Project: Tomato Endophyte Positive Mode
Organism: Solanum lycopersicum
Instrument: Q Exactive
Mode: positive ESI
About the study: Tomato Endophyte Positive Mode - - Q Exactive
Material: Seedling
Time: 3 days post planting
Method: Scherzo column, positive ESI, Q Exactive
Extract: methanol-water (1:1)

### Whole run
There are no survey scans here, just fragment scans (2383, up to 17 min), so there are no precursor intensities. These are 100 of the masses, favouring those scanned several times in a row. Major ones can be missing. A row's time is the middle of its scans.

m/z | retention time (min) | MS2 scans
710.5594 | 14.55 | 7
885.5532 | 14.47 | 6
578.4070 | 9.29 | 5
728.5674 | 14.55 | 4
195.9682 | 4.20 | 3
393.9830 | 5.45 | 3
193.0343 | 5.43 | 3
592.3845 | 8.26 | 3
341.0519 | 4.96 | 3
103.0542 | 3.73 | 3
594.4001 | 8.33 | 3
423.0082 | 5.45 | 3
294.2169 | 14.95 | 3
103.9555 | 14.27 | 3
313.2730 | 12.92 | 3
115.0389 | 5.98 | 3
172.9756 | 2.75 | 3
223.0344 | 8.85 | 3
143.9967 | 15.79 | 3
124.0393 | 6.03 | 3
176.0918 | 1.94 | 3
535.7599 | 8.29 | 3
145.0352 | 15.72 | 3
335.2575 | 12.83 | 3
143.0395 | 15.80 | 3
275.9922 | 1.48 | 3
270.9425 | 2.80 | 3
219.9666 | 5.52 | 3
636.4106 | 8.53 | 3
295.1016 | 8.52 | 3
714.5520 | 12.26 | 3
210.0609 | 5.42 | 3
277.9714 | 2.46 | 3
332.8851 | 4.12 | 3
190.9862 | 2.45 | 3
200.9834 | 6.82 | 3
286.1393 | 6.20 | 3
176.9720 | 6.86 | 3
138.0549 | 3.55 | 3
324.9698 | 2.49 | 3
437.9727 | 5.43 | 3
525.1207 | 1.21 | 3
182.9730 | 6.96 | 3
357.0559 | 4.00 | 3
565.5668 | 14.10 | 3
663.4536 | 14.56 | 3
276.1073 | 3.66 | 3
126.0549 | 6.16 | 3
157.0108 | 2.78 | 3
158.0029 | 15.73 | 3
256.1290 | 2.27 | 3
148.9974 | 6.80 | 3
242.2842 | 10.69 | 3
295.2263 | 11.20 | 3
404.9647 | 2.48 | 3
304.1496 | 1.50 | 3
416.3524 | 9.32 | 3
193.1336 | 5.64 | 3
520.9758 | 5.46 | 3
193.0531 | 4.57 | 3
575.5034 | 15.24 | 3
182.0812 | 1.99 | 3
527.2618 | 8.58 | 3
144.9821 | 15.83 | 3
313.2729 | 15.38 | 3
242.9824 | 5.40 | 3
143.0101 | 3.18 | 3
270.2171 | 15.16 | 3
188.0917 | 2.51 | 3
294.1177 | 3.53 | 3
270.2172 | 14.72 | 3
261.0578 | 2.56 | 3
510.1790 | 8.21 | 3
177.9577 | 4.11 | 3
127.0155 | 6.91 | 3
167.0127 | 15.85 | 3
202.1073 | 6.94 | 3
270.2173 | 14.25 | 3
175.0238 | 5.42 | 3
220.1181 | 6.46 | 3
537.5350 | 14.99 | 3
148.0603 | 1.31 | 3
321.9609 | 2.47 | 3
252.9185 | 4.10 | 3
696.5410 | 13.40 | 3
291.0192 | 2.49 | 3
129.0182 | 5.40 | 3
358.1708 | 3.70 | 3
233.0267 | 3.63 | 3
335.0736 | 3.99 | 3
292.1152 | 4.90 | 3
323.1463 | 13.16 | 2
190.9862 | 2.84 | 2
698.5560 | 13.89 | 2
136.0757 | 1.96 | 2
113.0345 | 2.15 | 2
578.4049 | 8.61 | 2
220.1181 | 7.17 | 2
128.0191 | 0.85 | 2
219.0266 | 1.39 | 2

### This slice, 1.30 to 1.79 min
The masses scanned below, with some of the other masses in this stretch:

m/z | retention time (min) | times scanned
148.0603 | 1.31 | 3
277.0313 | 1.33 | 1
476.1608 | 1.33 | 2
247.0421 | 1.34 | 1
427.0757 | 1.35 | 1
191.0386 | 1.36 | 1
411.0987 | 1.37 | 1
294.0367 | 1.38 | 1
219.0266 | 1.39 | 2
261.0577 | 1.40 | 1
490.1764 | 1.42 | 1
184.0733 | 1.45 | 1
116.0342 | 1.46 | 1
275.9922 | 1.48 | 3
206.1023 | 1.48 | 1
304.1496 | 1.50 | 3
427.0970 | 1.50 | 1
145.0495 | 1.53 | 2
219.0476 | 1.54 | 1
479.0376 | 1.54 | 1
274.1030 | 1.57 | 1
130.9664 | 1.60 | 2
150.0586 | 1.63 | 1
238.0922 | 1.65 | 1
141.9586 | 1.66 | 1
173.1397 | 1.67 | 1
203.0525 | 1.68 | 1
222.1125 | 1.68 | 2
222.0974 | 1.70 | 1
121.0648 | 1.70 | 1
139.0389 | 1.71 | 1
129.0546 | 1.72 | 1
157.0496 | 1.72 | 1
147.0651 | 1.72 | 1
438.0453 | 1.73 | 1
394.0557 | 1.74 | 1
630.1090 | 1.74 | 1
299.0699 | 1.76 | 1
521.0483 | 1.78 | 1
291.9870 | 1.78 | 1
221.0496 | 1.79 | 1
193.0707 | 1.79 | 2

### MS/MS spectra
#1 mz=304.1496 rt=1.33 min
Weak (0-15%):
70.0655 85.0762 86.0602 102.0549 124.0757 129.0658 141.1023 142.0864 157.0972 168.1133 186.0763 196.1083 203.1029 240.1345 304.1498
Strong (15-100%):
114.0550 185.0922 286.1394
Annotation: [M+H]+ of C12H21N3O6, probably Nicotianamine, NC(CCNC(CCN1CCC1C(=O)O)C(=O)O)C(=O)O. Likely class: Carboxylic acids and derivatives.
Ranked candidates for C12H21N3O6 [M+H]+:
Nicotianamine, NC(CCNC(CCN1CCC1C(=O)O)C(=O)O)C(=O)O 0.76
none of these 0.24
Peaks:
70.0655: C4H8N+
86.0602: C4H8NO+
102.0549: C4H8NO2+
114.0550: C5H8NO2+
124.0757: C7H10NO+
141.1023: C7H13N2O+
142.0864: C7H12NO2+
157.0972: C7H13N2O2+
185.0922: C8H13N2O3+
186.0763: C8H12NO4+
196.1083: C9H14N3O2+
240.1345: C11H18N3O3+ (CH2O2 + H2O lost)
286.1394: C12H20N3O5+ (H2O lost)
304.1498: C12H22N3O6+ (precursor)

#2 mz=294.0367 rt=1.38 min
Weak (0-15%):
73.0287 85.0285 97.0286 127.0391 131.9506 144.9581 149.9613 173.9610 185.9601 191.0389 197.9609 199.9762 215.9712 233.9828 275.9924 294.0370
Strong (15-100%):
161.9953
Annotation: Precursor loses C5H8O4 to 161.9953. By mass alone: 97.0286 C5H5O2+, 85.0285 C4H5O2+. Formula: undetermined. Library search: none.

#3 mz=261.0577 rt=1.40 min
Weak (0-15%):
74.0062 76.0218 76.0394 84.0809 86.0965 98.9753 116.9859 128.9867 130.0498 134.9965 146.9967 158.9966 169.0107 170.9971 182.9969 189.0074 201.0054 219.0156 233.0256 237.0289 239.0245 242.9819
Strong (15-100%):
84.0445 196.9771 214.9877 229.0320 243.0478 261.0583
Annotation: Likely metal adduct ion.

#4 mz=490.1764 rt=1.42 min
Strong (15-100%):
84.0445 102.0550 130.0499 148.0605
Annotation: Reads as magnesium adduct ion (MgC17H30N4O11+).

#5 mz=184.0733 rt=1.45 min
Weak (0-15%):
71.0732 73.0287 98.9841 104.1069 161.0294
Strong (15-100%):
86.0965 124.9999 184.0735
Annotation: C5H15NO4P, seen as [M]+. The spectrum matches Phosphocholine, C[N+](C)(C)CCOP(=O)(O)O (MSI level 2). Belongs to Organonitrogen compounds.
Peaks:
86.0965: C5H12N+ (H3PO4 lost)
98.9841: H4O4P+ (C5H11N lost)
104.1069: C5H14NO+ choline
124.9999: C2H6O4P+ (C3H9N lost)
184.0735: C5H15NO4P+ (precursor)

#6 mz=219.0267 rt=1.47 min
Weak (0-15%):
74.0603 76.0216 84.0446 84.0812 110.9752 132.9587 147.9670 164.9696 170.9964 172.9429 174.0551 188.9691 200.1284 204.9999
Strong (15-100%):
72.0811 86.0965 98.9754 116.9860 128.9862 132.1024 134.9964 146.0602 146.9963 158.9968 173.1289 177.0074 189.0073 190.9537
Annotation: By mass alone: 84.0446 C4H6NO+, 74.0603 C3H8NO+. Formula: undetermined. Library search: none.

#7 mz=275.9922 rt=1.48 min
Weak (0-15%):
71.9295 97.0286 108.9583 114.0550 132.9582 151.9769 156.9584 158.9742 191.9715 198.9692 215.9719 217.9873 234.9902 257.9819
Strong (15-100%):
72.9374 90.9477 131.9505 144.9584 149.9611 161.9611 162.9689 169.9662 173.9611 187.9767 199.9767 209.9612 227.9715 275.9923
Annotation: Likely inorganic or metal-containing ion.

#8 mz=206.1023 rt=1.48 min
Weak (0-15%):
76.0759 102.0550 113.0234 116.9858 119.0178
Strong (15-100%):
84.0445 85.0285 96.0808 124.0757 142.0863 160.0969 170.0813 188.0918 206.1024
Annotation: Ion C8H16NO5+, likely [M+H]+ of C8H15NO5; structure open. Likely class: Carboxylic acids and derivatives.
Peaks:
84.0445: C4H6NO+
85.0285: C4H5O2+
96.0808: C6H10N+
102.0550: C4H8NO2+
124.0757: C7H10NO+
142.0863: C7H12NO2+ (CH2O2 + H2O lost)
160.0969: C7H14NO3+ (CH2O2 lost)
170.0813: C8H12NO3+ (2 H2O lost)
188.0918: C8H14NO4+ (H2O lost)
206.1024: C8H16NO5+ (precursor)

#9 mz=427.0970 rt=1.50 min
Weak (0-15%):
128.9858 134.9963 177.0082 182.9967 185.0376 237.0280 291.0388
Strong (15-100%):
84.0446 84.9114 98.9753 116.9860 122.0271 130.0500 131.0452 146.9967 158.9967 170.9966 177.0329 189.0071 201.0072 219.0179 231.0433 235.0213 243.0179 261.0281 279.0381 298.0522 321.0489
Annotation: Likely metal adduct ion.

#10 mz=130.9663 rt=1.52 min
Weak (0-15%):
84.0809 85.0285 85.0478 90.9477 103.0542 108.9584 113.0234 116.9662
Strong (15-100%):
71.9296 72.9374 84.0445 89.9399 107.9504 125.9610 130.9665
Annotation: Likely inorganic or metal-containing ion.

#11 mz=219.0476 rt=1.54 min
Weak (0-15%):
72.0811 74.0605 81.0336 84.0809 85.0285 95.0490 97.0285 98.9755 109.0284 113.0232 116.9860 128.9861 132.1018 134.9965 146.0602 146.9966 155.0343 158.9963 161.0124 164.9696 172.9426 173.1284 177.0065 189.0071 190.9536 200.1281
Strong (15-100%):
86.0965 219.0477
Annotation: By mass alone: 109.0284 C6H5O2+, 81.0336 C5H5O+. Formula: undetermined. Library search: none.

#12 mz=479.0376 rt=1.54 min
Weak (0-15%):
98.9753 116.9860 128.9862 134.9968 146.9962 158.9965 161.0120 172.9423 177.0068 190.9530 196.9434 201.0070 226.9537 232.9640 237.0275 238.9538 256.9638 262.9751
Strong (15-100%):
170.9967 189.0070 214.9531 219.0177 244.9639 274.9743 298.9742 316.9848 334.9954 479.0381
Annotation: Precursor loses C6H10O5 to 316.9848, C6H12O6 to 298.9742. Formula: undetermined. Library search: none.

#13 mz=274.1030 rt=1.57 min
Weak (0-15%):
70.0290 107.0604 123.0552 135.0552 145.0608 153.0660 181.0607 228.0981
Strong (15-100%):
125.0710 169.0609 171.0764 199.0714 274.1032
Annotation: Ion C10H16N3O6+, likely [M+H]+ of C10H15N3O6; structure open. Likely class: Carboxylic acids and derivatives.
Peaks:
107.0604: C6H7N2+
125.0710: C6H9N2O+
135.0552: C7H7N2O+
145.0608: C5H9N2O3+
153.0660: C7H9N2O2+
169.0609: C7H9N2O3+
171.0764: C7H11N2O3+
181.0607: C8H9N2O3+ (C2H7NO3 lost)
199.0714: C8H11N2O4+ (C2H5NO2 lost)
274.1032: C10H16N3O6+ (precursor)

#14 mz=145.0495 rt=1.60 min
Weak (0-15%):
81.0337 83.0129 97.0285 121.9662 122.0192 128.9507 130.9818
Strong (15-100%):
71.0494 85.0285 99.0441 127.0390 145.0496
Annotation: The ion is C6H9O4+.
Peaks:
71.0494: C4H7O+ (C2H2O3 lost)
81.0337: C5H5O+ (CH2O2 + H2O lost)
83.0129: C4H3O2+ (C2H6O2 lost)
85.0285: C4H5O2+ (C2H4O2 lost)
97.0285: C5H5O2+ (CH4O2 lost)
99.0441: C5H7O2+ (CH2O2 lost)
127.0390: C6H7O3+ (H2O lost)
145.0496: C6H9O4+ (precursor)

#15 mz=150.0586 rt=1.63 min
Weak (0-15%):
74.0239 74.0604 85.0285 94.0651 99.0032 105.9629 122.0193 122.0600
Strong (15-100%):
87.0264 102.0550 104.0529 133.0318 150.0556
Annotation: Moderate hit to Methionine, CSCCC(N)C(=O)O; C5H11NO2S as [M+H]+. The formula is firmer than the structure. (Carboxylic acids and derivatives).
Peaks:
74.0239: C2H4NO2+ (C3H8S lost)
74.0604: C3H8NO+ (C2H4OS lost)
85.0285: C4H5O2+
87.0264: C4H7S+ (CH5NO2 lost)
102.0550: C4H8NO2+ (CH4S lost)
104.0529: C4H10NS+ (CH2O2 lost)
133.0318: C5H9O2S+ (NH3 lost)

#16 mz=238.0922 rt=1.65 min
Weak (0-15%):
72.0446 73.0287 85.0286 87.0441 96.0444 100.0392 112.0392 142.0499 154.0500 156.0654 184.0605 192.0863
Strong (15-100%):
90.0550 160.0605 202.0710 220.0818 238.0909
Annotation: Ion C8H16NO7+, likely [M+H]+ of C8H15NO7; structure open.
Ranked candidates for C8H15NO7 [M+H]+:
2-(2,3,4,5,6-pentahydroxyhexylideneamino)acetic acid, O=C(O)CN=CC(O)C(O)C(O)C(O)CO 0.07
CC(NC(=O)C(O)C(O)C(O)CO)C(=O)O (in silico) 0.06
O=CC(NCC(=O)O)C(O)C(O)C(O)CO 0.06
none of these 0.81
Peaks:
73.0287: C3H5O2+
85.0286: C4H5O2+
87.0441: C4H7O2+
90.0550: C3H8NO2+
96.0444: C5H6NO+
100.0392: C4H6NO2+
112.0392: C5H6NO2+
142.0499: C6H8NO3+
154.0500: C7H8NO3+
156.0654: C7H10NO3+
160.0605: C6H10NO4+ (C2H6O3 lost)
184.0605: C8H10NO4+ (3 H2O lost)
202.0710: C8H12NO5+ (2 H2O lost)
220.0818: C8H14NO6+ (H2O lost)
238.0909: C8H16NO7+ (precursor)

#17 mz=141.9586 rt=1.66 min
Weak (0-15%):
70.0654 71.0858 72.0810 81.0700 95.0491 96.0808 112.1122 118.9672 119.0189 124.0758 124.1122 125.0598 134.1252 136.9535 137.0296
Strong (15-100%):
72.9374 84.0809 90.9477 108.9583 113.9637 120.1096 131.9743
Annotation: Likely inorganic or metal-containing ion.

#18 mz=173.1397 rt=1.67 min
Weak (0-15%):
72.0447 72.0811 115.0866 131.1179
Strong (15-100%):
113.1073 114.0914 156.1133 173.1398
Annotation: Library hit: Acetylagmatine; C7H16N4O; [M+H]+; CC(=O)NCCCCN=C(N)N. Regioisomers cannot be ruled out by MS2.
Peaks:
113.1073: C6H13N2+ (CH4N2O lost)
114.0914: C6H12NO+ (CH5N3 lost)
115.0866: C5H11N2O+ (C2H6N2 lost)
131.1179: C6H15N2O+ (CH2N2 lost)
156.1133: C7H14N3O+ (NH3 lost)
173.1398: C7H17N4O+ (precursor)

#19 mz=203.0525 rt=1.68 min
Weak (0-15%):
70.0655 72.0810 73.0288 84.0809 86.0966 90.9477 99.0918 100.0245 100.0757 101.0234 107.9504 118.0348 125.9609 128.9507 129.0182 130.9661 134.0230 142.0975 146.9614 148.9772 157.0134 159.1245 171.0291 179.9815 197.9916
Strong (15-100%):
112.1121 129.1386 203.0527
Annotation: By mass alone: 157.0134 C6H5O5+. Formula: undetermined. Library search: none.

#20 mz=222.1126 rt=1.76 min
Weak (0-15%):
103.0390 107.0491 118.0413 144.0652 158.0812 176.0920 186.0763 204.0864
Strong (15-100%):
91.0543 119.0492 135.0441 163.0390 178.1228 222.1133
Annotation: The ion is C12H16NO3+.
Peaks:
91.0543: C7H7+
103.0390: C4H7O3+
107.0491: C7H7O+
118.0413: C8H6O+•
119.0492: C8H7O+
135.0441: C8H7O2+ (C4H9NO lost)
158.0812: C7H12NO3+ (C5H4 lost)
163.0390: C9H7O3+ (C3H9N lost)
178.1228: C11H16NO+ (CO2 lost)
222.1133: C12H16NO3+ (precursor)

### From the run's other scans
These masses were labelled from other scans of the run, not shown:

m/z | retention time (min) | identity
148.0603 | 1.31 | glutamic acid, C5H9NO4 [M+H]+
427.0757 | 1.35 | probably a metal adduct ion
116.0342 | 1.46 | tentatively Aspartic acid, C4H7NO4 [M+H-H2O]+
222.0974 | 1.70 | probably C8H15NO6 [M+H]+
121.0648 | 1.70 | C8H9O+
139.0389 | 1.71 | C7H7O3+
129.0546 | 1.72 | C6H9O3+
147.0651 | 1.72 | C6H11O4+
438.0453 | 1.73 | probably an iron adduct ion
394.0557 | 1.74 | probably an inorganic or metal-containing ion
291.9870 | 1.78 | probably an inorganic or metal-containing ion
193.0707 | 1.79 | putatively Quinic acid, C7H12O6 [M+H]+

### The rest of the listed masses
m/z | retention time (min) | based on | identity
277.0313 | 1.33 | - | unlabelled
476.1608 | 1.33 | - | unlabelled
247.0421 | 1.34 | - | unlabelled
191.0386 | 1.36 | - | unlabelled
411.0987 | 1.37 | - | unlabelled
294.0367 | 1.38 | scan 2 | unlabelled
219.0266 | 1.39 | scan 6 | unlabelled
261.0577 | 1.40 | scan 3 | probably a metal adduct ion
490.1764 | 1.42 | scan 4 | probably a magnesium adduct ion
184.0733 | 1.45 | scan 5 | putatively Phosphocholine, C5H15NO4P [M]+
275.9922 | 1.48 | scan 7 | probably an inorganic or metal-containing ion
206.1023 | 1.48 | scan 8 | probably C8H15NO5 [M+H]+
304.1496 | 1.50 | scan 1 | likely Nicotianamine, C12H21N3O6 [M+H]+
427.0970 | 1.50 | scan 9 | probably a metal adduct ion
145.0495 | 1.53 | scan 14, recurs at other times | C6H9O4+ (perhaps background, or a peak's tail)
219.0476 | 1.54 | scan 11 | unlabelled
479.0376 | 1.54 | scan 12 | unlabelled
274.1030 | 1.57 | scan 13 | probably C10H15N3O6 [M+H]+
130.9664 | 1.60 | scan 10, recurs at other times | probably an inorganic or metal-containing ion (perhaps background, or a peak's tail)
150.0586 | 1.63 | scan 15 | tentatively Methionine or an isomer, C5H11NO2S [M+H]+
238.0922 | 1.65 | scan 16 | probably C8H15NO7 [M+H]+
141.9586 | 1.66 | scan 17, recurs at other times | probably an inorganic or metal-containing ion (perhaps background, or a peak's tail)
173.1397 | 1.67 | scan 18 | putatively Acetylagmatine, C7H16N4O [M+H]+
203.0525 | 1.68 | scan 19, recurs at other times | unlabelled (perhaps background, or a peak's tail)
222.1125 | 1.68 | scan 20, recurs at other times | C12H16NO3+ (perhaps background, or a peak's tail)
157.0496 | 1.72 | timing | probably [M+H-2H2O]+ of the molecule that gives 193.0707 (putatively Quinic acid)
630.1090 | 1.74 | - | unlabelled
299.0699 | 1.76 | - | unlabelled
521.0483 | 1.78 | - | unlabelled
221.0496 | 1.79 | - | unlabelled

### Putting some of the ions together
- At 1.79 min, 2 masses probably come from one molecule, putatively Quinic acid (C7H12O6): 193.0707 [M+H]+ and 157.0496 [M+H-2H2O]+.